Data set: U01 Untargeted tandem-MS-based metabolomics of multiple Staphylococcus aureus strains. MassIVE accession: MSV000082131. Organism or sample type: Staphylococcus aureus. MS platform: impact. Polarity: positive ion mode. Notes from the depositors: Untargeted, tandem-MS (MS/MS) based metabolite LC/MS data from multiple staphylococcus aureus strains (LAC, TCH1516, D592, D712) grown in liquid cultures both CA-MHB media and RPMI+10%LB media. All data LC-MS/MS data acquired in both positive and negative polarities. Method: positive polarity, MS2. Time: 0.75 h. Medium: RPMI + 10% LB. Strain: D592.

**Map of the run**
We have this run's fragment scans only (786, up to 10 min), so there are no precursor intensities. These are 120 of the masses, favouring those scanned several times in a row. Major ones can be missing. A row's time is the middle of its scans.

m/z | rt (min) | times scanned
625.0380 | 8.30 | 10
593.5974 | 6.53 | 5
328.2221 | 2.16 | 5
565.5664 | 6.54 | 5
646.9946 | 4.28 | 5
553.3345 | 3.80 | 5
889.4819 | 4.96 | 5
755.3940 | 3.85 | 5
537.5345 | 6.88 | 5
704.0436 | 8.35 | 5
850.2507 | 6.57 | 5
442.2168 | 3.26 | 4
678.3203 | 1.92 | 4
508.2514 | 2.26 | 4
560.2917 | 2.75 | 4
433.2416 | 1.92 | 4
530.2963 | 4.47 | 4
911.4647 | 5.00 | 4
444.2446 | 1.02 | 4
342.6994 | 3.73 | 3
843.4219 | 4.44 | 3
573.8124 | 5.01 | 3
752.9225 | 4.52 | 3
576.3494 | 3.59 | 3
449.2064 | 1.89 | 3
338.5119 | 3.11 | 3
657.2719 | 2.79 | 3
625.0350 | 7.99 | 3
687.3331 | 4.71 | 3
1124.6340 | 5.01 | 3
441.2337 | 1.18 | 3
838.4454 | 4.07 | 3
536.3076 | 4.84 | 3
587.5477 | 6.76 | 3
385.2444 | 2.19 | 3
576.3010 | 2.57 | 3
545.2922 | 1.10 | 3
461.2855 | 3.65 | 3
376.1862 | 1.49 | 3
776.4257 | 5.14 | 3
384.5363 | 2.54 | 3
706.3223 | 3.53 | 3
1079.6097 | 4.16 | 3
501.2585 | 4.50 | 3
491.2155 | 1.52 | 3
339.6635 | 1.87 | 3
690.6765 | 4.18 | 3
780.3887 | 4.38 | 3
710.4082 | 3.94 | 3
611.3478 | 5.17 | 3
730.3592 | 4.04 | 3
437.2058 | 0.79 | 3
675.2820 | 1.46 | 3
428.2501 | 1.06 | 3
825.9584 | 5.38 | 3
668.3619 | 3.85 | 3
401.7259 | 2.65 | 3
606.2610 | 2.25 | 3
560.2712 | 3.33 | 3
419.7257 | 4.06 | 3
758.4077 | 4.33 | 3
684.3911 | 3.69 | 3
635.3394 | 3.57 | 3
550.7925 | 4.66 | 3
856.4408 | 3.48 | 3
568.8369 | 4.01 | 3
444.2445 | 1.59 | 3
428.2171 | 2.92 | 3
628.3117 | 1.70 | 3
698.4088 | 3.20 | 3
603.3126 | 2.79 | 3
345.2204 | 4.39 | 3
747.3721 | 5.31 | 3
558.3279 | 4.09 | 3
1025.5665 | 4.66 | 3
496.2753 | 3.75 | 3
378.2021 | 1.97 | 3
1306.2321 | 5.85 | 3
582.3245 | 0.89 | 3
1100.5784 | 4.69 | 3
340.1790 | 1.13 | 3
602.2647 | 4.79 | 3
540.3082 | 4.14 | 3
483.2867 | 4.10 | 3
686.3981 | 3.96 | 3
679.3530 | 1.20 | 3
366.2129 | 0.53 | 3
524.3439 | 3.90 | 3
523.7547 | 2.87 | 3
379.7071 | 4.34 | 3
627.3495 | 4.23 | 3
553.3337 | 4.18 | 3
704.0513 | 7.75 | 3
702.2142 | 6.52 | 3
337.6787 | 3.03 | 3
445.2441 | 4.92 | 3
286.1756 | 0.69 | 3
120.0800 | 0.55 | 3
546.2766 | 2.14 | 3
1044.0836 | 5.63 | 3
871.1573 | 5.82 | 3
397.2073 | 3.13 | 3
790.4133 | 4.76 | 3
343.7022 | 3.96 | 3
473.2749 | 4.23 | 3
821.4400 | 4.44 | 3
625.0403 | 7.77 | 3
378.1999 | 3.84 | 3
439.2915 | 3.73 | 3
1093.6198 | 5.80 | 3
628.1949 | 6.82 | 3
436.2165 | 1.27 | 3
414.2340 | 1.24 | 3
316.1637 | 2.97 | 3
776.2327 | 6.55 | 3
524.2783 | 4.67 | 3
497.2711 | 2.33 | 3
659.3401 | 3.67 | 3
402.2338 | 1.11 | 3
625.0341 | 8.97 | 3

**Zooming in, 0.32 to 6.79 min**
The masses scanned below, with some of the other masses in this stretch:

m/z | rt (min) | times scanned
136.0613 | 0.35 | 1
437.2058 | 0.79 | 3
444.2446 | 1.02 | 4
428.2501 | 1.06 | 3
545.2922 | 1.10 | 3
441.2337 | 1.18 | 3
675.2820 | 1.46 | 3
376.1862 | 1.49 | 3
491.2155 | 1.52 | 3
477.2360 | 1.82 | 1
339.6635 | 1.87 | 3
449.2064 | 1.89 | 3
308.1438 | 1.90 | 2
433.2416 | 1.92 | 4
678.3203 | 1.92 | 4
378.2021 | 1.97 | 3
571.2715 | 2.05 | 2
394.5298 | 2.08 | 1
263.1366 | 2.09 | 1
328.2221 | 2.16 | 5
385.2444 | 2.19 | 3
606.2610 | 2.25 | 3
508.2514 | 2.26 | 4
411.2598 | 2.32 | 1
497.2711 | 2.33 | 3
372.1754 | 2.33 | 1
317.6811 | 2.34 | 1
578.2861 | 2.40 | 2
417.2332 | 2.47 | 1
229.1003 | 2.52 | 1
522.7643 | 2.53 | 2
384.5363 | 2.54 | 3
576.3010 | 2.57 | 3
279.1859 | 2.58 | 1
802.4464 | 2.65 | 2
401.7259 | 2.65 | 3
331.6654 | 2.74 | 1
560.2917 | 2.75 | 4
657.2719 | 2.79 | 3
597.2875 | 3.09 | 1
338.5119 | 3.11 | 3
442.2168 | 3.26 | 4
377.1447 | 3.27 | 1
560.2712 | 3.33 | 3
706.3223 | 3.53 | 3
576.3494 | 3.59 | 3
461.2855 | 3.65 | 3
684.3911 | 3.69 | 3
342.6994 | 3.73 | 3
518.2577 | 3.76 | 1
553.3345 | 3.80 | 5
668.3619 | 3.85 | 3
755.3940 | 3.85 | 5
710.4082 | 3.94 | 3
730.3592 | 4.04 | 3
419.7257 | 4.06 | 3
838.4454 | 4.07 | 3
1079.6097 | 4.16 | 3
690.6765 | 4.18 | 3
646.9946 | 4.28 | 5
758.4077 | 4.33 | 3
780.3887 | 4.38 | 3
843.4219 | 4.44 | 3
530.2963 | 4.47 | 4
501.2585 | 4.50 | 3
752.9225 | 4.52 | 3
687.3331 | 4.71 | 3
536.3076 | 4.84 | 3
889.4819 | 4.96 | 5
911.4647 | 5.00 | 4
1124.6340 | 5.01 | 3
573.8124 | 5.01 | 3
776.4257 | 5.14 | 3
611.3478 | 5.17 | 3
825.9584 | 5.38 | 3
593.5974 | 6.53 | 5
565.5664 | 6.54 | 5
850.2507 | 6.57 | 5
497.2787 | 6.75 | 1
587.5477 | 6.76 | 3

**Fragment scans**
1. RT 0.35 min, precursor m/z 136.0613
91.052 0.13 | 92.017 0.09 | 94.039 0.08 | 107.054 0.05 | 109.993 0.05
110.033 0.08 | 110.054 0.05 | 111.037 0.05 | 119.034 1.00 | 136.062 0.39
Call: The ion is C5H6N5+. This scan alone may not settle the call. Estimated probability 0.96.
Peak formulas, by exact mass:
94.039 C4H4N3+ (loss of CH2N2)
119.034 C5H3N4+ (loss of NH3)
136.062 precursor

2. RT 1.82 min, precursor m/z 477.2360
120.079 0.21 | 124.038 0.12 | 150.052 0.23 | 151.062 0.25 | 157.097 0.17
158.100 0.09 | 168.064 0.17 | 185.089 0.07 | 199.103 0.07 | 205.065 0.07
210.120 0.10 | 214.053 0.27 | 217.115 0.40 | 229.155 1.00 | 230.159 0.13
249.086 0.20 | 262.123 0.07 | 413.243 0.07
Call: C20H37N4O7S+; most likely C20H36N4O7S as [M+H]+. No structure assigned. Estimated probability 0.85. Class: Polypeptides. This scan alone may not settle the call.
Possible structures for C20H36N4O7S [M+H]+ (probability):
CCC(C)C(NC(=O)C1CCCN1C(=O)C(CCS(C)=O)NC(=O)C(N)C(C)O)C(=O)O (in silico) (0.07)
CC(C)CC(NC(=O)C1CCCN1C(=O)C(CCS(C)=O)NC(=O)C(N)C(C)O)C(=O)O (in silico) (0.03)
not listed (0.90)
Peak formulas, by exact mass:
120.079 C8H10N+
124.038 C6H6NO2+
151.062 C6H7N4O+
157.097 C7H13N2O2+
158.100 C8H16NS+
168.064 C8H10NO3+
199.103 C4H15N4O5+
205.065 C15H9O+
214.053 C9H12NO3S+
229.155 C11H21N2O3+
249.086 C12H13N2O4+

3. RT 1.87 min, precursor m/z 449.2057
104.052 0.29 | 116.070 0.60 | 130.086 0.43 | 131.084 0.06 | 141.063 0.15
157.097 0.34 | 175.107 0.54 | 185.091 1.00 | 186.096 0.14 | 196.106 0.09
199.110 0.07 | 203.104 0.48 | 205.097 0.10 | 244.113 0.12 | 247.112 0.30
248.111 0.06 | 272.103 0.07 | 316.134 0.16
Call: Tentatively CSCCC(NC(=O)C(NC(=O)C(N)C(C)O)C(C)O)C(=O)N1CCCC1C(=O)O or a related isomer (C18H32N4O7S, [M+H]+). Estimated probability 0.59. Class: Carboxylic acids and derivatives.
Peak formulas, by exact mass:
104.052 C4H10NS+
116.070 C5H10NO2+
130.086 C6H12NO2+
131.084 C10H11+
157.097 C7H13N2O2+
175.107 C7H15N2O3+
185.091 C8H13N2O3+
196.106 C9H14N3O2+
199.110 C14H15O+
205.097 C11H13N2O2+
247.112 C15H19OS+
248.111 C10H18NO6+
272.103 C11H18N3O3S+

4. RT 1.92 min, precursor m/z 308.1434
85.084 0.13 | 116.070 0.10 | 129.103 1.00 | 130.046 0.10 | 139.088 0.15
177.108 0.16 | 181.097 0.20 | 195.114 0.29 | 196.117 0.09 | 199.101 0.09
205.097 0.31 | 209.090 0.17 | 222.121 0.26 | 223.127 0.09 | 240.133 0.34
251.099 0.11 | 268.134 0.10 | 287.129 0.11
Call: By mass alone: 129.103 C6H13N2O+, 116.070 C5H10NO2+.

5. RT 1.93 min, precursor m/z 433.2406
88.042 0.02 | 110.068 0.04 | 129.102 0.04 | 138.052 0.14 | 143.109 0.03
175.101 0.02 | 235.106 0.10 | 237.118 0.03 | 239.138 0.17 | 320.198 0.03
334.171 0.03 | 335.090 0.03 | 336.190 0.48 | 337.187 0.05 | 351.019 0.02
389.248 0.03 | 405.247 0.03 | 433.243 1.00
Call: Tentatively CC(C)C(N)C(=O)NC(C(=O)N1CCCC1C(=O)N1CCCC1C(=O)O)C(C)C or a related isomer (C20H34N4O5, [M+Na]+). Estimated probability 0.61. Class: Polypeptides. This scan alone may not settle the call.
Peak formulas, by exact mass:
110.068 C3H9N3Na+
129.102 C6H13N2O+
138.052 C5H9NNaO2+
334.171 C15H25N3NaO4+ (loss of C5H9NO)
389.248 C19H34N4NaO3+ (loss of CO2)
405.247 C19H34N4NaO4+ (loss of CO)
433.243 precursor

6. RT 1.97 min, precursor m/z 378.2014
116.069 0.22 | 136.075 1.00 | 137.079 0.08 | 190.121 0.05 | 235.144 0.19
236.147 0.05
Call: Likely Tyr-Val-Pro, CC(C)C(NC(=O)C(N)Cc1ccc(O)cc1)C(=O)N1CCCC1C(=O)O or a close isomer (C19H27N3O5, [M+H]+). Estimated probability 0.79. Class: Carboxylic acids and derivatives.
Peak formulas, by exact mass:
116.069 C5H10NO2+
136.075 C8H10NO+
190.121 C12H16NO+
235.144 C13H19N2O2+

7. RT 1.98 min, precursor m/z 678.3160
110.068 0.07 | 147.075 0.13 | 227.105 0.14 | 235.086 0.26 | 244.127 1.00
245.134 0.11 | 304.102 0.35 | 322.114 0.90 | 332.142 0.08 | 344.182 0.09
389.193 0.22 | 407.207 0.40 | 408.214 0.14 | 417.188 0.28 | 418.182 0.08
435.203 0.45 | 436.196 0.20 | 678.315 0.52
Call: Best ion formula, uncertain: C29H44N9O10+. Estimated probability 0.61.
Peak formulas, by exact mass:
147.075 C5H11N2O3+
235.086 C15H11N2O+
245.134 C8H17N6O3+
678.315 precursor

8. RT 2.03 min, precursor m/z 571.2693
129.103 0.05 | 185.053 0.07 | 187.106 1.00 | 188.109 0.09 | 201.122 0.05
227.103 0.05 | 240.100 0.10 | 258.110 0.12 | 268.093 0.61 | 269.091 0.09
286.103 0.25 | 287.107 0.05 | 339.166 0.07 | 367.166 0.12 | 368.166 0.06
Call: C24H39N6O10+; most likely C24H38N6O10 as [M+H]+. No structure assigned. Estimated probability 0.80.
Peak formulas, by exact mass:
187.106 C8H15N2O3+
201.122 C9H17N2O3+
240.100 C15H14NO2+
258.110 C15H16NO3+
268.093 C11H14N3O5+
269.091 C15H13N2O3+
286.103 C11H16N3O6+
367.166 C21H23N2O4+

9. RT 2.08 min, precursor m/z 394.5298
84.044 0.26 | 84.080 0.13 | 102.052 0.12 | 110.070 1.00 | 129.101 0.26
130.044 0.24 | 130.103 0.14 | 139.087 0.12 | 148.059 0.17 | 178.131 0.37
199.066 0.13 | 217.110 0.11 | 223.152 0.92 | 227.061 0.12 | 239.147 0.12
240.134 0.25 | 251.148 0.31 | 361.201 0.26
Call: By mass alone: 84.080 C5H10N+, 84.044 C4H6NO+. Often a marker: 84.044 (glutamate or glutamine fragment); isomers are possible.

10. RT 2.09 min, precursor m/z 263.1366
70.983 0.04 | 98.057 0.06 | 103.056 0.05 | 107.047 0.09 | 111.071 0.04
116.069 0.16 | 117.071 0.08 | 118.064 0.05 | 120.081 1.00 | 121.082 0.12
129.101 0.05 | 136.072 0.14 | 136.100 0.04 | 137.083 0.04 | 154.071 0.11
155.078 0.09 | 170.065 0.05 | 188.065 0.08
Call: C14H19N2O3+; most likely C14H18N2O3 as [M+H]+. No structure assigned. This scan alone may not settle the call. Estimated probability 0.85.
Peak formulas, by exact mass:
116.069 C5H10NO2+
118.064 C8H8N+
120.081 C8H10N+
129.101 C6H13N2O+

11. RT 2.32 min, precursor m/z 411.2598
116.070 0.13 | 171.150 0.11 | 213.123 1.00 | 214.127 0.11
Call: Likely CC(C)C(N)C(=O)NC(C(=O)N1CCCC1C(=O)N1CCCC1C(=O)O)C(C)C or a close isomer (C20H34N4O5, [M+H]+). Estimated probability 0.78.
Peak formulas, by exact mass:
116.070 C5H10NO2+
213.123 C10H17N2O3+

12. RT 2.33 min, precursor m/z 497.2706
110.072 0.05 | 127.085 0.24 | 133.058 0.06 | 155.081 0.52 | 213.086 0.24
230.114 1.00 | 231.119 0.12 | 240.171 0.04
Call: Tentatively CCC(C)C(NC(=O)C1CCCN1C(=O)CN)C(=O)N1CCCC1C(=O)NC(CC(N)=O)C(=O)O or a related isomer (C22H36N6O7, [M+H]+). Estimated probability 0.52.
Peak formulas, by exact mass:
127.085 C6H11N2O+
155.081 C7H11N2O2+

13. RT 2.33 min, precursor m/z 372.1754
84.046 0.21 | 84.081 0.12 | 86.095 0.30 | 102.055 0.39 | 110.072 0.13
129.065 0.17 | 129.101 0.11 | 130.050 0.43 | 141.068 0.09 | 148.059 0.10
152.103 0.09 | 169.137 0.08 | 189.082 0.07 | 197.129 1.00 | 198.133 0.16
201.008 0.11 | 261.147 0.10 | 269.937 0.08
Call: Best ion formula, uncertain: C16H26N3O7+. This scan alone may not settle the call. Estimated probability 0.69.
Peak formulas, by exact mass:
84.081 C5H10N+
86.095 C5H12N+
102.055 C4H8NO2+
129.065 C5H9N2O2+
129.101 C6H13N2O+
130.050 C5H8NO3+
141.068 C11H9+
148.059 C5H10NO4+
152.103 C4H14N3O3+
197.129 C10H17N2O2+

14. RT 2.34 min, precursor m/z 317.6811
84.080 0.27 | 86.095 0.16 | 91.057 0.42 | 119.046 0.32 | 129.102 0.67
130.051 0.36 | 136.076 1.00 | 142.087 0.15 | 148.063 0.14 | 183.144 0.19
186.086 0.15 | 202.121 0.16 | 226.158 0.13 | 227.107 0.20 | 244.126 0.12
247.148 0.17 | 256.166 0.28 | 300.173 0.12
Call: By mass alone: 86.095 C5H12N+, 84.080 C5H10N+. Often a marker: 86.095 (leucine or isoleucine immonium), 84.080 (lysine or pipecolate immonium); isomers are possible.

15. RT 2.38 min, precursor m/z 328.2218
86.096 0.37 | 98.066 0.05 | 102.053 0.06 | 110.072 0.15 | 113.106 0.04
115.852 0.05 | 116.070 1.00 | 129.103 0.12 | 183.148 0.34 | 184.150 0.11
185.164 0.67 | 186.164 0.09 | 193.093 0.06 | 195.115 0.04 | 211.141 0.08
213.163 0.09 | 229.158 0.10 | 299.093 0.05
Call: C16H30N3O4+; most likely C16H29N3O4 as [M+H]+. No structure assigned. Estimated probability 0.95.
Possible structures for C16H29N3O4 [M+H]+ (probability):
Val-Leu-Pro, CC(C)CC(NC(=O)C(N)C(C)C)C(=O)N1CCCC1C(=O)O (0.29)
Val-Ile-Pro, CCC(C)C(NC(=O)C(N)C(C)C)C(=O)N1CCCC1C(=O)O (0.15)
Ile-Val-Pro, CCC(C)C(N)C(=O)NC(C(=O)N1CCCC1C(=O)O)C(C)C (0.03)
Leu-Val-Pro, CC(C)CC(N)C(=O)NC(C(=O)N1CCCC1C(=O)O)C(C)C (0.03)
not listed (0.50)
Peak formulas, by exact mass:
86.096 C5H12N+
102.053 C4H8NO2+
110.072 C5H8N3+
113.106 C6H13N2+
116.070 C5H10NO2+
183.148 C10H19N2O+
185.164 C10H21N2O+
195.115 C15H15+

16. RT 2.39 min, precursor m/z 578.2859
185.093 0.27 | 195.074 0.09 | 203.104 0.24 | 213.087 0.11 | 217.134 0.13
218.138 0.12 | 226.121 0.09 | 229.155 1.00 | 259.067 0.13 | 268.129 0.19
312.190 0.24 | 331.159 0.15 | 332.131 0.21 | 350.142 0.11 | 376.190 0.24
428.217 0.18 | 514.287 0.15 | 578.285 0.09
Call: C24H44N5O9S+; most likely C24H43N5O9S as [M+H]+. No structure assigned. Estimated probability 0.83.
Peak formulas, by exact mass:
185.093 C8H13N2O3+
213.087 C9H13N2O4+
217.134 C13H17N2O+
229.155 C11H21N2O3+
312.190 C15H26N3O4+
331.159 C13H23N4O6+
332.131 C14H22NO8+
350.142 C14H24NO9+

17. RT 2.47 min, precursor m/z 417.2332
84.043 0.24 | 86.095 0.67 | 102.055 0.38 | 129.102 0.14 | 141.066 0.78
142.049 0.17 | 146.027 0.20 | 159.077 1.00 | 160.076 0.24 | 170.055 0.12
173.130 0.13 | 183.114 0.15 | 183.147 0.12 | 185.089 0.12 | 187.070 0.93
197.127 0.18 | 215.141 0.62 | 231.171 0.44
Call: C18H33N4O7+; most likely C18H32N4O7 as [M+H]+. No structure assigned. Estimated probability 0.81.
Peak formulas, by exact mass:
86.095 C5H12N+
102.055 C4H8NO2+
129.102 C6H13N2O+
141.066 C6H9N2O2+
142.049 C6H8NO3+
160.076 C10H10NO+
170.055 C6H8N3O3+
183.114 C14H15+
183.147 C10H19N2O+
187.070 C7H11N2O4+
197.127 C10H17N2O2+

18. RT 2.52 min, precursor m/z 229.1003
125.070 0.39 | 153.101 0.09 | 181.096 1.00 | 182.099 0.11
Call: Tentatively cyclo(methionylpropyl), CSCCC1NC(=O)C2CCCN2C1=O or a related isomer (C10H16N2O2S, [M+H]+). Estimated probability 0.60.
Peak formulas, by exact mass:
125.070 C6H9N2O+
153.101 C8H13N2O+ (loss of C2H4OS)
181.096 C9H13N2O2+ (loss of CH4S)

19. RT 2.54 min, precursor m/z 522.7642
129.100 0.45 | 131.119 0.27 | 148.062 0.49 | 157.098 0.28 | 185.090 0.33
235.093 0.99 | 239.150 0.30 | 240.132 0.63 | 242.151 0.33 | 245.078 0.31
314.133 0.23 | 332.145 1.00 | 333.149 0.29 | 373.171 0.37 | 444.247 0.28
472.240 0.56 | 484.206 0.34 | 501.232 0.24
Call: By mass alone: 131.119 C6H15N2O+.

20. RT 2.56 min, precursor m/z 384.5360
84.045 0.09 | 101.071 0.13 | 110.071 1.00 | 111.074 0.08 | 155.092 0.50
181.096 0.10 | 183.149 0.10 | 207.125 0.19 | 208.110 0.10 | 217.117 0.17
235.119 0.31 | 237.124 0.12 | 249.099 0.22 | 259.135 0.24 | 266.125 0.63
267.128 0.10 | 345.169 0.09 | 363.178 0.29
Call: By mass alone: 101.071 C4H9N2O+, 84.045 C4H6NO+.

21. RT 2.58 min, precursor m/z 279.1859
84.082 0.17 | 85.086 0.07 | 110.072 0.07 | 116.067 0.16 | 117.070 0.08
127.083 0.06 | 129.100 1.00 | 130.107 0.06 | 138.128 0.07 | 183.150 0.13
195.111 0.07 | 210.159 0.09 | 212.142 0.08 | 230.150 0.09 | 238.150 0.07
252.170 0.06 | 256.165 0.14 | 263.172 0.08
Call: By mass alone: 138.128 C9H16N+, 117.070 C9H9+, 84.082 C5H10N+. Often a marker: 84.082 (lysine or pipecolate immonium); isomers are possible.

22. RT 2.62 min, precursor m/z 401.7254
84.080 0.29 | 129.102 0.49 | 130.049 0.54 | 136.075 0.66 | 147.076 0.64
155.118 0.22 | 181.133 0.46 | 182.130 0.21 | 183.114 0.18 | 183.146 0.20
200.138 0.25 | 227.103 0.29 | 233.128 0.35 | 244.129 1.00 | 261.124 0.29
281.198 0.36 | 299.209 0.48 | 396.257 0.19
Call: By mass alone: 155.118 C8H15N2O+, 84.080 C5H10N+. Often a marker: 84.080 (lysine or pipecolate immonium); isomers are possible.

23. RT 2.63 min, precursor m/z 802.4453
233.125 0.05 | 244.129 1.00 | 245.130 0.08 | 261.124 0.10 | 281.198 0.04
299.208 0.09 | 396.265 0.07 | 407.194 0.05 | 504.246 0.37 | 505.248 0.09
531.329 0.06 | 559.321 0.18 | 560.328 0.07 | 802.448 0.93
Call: Tentatively CC(NC(=O)C(N)CCCCN)C(=O)NC(C(=O)N1CCCC1C(=O)NC(Cc1ccc(O)cc1)C(=O)N1CCCC1C(=O)NC(CCC(N)=O)C(=O)O)C(C)C or a related isomer (C38H59N9O10, [M+H]+). Estimated probability 0.52. Class: Carboxylic acids and derivatives.
Peak formulas, by exact mass:
281.198 C19H25N2+
802.448 precursor

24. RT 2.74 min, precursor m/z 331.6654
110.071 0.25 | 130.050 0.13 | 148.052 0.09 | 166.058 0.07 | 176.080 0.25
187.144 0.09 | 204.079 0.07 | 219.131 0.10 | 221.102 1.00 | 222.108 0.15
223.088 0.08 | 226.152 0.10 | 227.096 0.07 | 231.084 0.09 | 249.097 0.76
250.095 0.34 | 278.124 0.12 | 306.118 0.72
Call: Unassigned.

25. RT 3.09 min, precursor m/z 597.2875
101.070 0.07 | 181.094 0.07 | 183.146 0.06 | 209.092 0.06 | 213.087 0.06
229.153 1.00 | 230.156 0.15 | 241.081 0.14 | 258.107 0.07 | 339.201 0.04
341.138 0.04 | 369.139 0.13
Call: Best ion formula, uncertain: C26H41N6O10+. Estimated probability 0.81.
Peak formulas, by exact mass:
101.070 C4H9N2O+
209.092 C10H13N2O3+
229.153 C11H21N2O3+
258.107 C10H16N3O5+
369.139 C15H21N4O7+

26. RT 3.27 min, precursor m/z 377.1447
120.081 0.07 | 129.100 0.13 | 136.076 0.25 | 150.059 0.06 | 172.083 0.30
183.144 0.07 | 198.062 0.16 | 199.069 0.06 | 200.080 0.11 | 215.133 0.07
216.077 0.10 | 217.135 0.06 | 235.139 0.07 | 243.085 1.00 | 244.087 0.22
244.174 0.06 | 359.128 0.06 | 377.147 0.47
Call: [M+H]+ of C17H20N4O6, probably Riboflavin, Cc1cc2nc3c(=O)[nH]c(=O)nc-3n(CC(O)C(O)C(O)CO)c2cc1C. Estimated probability 0.74. Class: Pteridines and derivatives.
Possible structures for C17H20N4O6 [M+H]+ (probability):
Riboflavin, Cc1cc2nc3c(=O)[nH]c(=O)nc-3n(CC(O)C(O)C(O)CO)c2cc1C (0.74)
Cc1cc2nc(-c3nnco3)c(=O)n(CC(O)C(O)C(O)CO)c2cc1C (0.06)
Cc1cc2nc3[nH]c(=O)n(CC(O)C(O)C(O)CO)c(=O)c3nc2cc1C (0.05)
not listed (0.15)
Peak formulas, by exact mass:
120.081 C8H10N+
136.076 C8H10NO+
199.069 C8H11N2O4+
200.080 C11H10N3O+
377.147 precursor

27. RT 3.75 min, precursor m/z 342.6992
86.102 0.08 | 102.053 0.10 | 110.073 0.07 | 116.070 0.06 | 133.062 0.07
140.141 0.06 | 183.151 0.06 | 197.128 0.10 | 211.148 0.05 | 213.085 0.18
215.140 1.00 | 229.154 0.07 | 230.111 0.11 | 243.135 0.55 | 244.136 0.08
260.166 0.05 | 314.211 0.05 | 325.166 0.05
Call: By mass alone: 140.141 C9H18N+, 116.070 C5H10NO2+, 102.053 C4H8NO2+.

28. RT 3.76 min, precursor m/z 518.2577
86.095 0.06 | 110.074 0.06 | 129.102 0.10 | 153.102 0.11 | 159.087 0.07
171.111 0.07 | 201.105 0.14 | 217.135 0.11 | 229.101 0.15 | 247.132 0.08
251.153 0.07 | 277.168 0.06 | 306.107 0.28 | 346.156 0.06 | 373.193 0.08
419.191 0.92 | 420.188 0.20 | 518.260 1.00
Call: C23H37N5NaO7+; most likely C23H37N5O7 as [M+Na]+. No structure assigned. This scan alone may not settle the call. Estimated probability 0.80.
Peak formulas, by exact mass:
86.095 C5H12N+
129.102 C6H13N2O+
153.102 C8H13N2O+
159.087 C5H11N4O2+
171.111 C8H15N2O2+
247.132 C15H19O3+
251.153 C17H19N2+
518.260 precursor

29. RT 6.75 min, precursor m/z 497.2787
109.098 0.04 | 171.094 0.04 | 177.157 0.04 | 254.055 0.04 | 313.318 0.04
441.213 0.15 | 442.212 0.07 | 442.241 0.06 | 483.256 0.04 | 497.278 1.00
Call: Tentatively bis(2,4-ditert-butylphenyl) hydrogen phosphate, CC(C)(C)c1ccc(OP(=O)(O)Oc2ccc(C(C)(C)C)cc2C(C)(C)C)c(C(C)(C)C)c1 (C28H43O4P, [M+Na]+). Estimated probability 0.54. Class: Organic phosphoric acids and derivatives. Another ion of the same compound would help confirm this.
Peak formulas, by exact mass:
441.213 C24H35NaO4P+ (loss of C4H8)
497.278 precursor

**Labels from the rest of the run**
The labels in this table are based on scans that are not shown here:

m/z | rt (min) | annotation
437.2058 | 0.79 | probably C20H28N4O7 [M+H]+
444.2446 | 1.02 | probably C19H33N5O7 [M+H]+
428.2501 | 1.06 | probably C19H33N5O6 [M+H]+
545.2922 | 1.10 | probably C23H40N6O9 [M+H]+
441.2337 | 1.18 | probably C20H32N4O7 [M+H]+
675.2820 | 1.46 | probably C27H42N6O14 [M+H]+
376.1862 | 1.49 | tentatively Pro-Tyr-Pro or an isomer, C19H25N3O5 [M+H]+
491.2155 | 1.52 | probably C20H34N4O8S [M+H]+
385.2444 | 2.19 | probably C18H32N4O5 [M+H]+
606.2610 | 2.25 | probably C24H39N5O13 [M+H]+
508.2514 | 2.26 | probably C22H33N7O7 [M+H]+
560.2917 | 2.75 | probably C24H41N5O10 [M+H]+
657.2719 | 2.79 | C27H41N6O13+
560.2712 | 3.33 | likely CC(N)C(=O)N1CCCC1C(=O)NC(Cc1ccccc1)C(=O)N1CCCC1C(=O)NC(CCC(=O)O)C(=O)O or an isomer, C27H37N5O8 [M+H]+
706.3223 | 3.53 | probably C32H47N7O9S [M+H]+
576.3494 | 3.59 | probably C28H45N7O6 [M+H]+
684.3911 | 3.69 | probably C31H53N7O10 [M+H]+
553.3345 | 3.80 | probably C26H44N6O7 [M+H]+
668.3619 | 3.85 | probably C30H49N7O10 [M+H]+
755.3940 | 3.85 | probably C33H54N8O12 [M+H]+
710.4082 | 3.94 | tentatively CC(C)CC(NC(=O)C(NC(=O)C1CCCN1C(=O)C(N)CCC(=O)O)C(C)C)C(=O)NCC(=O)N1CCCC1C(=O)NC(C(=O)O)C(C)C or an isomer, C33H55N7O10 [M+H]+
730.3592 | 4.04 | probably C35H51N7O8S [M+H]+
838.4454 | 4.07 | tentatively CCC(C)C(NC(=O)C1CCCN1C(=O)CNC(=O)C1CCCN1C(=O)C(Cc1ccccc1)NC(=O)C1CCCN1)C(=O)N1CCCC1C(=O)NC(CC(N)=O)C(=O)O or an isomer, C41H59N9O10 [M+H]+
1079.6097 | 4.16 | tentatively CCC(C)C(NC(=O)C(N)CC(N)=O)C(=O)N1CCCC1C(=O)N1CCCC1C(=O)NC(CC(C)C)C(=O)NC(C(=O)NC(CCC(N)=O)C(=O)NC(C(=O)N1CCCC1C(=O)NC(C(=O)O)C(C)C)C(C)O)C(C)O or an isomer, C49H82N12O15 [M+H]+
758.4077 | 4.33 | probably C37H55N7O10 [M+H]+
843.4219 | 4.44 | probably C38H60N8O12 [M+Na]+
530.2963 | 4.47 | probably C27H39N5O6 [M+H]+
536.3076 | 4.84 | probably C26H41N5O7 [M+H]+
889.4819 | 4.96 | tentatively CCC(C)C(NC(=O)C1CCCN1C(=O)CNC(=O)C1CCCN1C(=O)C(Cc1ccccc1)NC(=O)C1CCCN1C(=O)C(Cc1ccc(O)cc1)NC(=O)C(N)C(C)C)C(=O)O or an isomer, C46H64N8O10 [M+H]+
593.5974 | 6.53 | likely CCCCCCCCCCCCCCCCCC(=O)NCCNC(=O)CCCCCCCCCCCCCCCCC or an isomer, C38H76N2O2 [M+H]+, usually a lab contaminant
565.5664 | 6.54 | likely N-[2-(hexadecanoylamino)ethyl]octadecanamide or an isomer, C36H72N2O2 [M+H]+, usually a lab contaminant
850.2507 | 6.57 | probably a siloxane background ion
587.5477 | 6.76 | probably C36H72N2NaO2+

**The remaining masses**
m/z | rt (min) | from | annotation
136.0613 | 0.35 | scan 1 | probably C5H6N5+
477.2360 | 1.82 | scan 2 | probably C20H36N4O7S [M+H]+
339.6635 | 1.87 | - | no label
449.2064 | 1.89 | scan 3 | tentatively CSCCC(NC(=O)C(NC(=O)C(N)C(C)O)C(C)O)C(=O)N1CCCC1C(=O)O or an isomer, C18H32N4O7S [M+H]+
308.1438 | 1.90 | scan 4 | no label
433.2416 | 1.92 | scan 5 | tentatively CC(C)C(N)C(=O)NC(C(=O)N1CCCC1C(=O)N1CCCC1C(=O)O)C(C)C or an isomer, C20H34N4O5 [M+Na]+
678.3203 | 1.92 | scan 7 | tentatively C29H44N9O10+
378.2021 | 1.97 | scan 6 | likely Tyr-Val-Pro or an isomer, C19H27N3O5 [M+H]+
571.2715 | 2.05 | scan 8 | probably C24H38N6O10 [M+H]+
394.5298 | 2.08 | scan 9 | no label
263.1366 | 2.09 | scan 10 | probably C14H18N2O3 [M+H]+
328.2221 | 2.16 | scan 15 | probably C16H29N3O4 [M+H]+
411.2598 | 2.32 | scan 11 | likely CC(C)C(N)C(=O)NC(C(=O)N1CCCC1C(=O)N1CCCC1C(=O)O)C(C)C or an isomer, C20H34N4O5 [M+H]+
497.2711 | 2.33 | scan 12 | tentatively CCC(C)C(NC(=O)C1CCCN1C(=O)CN)C(=O)N1CCCC1C(=O)NC(CC(N)=O)C(=O)O or an isomer, C22H36N6O7 [M+H]+
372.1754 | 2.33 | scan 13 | tentatively C16H26N3O7+
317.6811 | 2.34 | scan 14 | no label
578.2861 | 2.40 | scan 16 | probably C24H43N5O9S [M+H]+
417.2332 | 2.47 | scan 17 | probably C18H32N4O7 [M+H]+
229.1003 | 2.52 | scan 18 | tentatively cyclo(methionylpropyl) or an isomer, C10H16N2O2S [M+H]+
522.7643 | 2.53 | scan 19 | no label
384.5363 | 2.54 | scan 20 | no label
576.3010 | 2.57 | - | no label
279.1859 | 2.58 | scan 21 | no label
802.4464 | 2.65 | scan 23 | tentatively CC(NC(=O)C(N)CCCCN)C(=O)NC(C(=O)N1CCCC1C(=O)NC(Cc1ccc(O)cc1)C(=O)N1CCCC1C(=O)NC(CCC(N)=O)C(=O)O)C(C)C or an isomer, C38H59N9O10 [M+H]+
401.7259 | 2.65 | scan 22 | no label
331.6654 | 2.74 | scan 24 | no label
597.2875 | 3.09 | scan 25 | tentatively C26H41N6O10+
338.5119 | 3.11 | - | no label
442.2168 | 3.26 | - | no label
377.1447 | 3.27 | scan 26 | likely Riboflavin, C17H20N4O6 [M+H]+
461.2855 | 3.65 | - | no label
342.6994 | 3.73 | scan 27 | no label
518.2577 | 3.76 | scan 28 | probably C23H37N5O7 [M+Na]+
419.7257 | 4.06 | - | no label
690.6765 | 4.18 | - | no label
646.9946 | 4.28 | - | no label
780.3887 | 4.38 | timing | probably [M+Na]+ of the molecule that gives 758.4077 (C37H55N7O10)
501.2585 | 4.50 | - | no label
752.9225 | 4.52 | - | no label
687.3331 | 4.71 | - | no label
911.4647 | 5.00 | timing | probably [M+Na]+ of the molecule that gives 889.4819 (C46H64N8O10)
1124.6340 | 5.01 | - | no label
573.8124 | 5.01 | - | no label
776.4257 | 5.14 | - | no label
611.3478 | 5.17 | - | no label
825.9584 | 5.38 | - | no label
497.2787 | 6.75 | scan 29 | tentatively bis(2,4-ditert-butylphenyl) hydrogen phosphate, C28H43O4P [M+Na]+, usually a lab contaminant

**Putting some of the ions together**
- At 4.33 min, 2 masses probably come from one molecule, C37H55N7O10: 758.4077 [M+H]+ and 780.3887 [M+Na]+.
- At 4.96 min, 2 masses probably come from one molecule, tentatively CCC(C)C(NC(=O)C1CCCN1C(=O)CNC(=O)C1CCCN1C(=O)C(Cc1ccccc1)NC(=O)C1CCCN1C(=O)C(Cc1ccc(O)cc1)NC(=O)C(N)C(C)C)C(=O)O or an isomer (C46H64N8O10): 889.4819 [M+H]+ and 911.4647 [M+Na]+.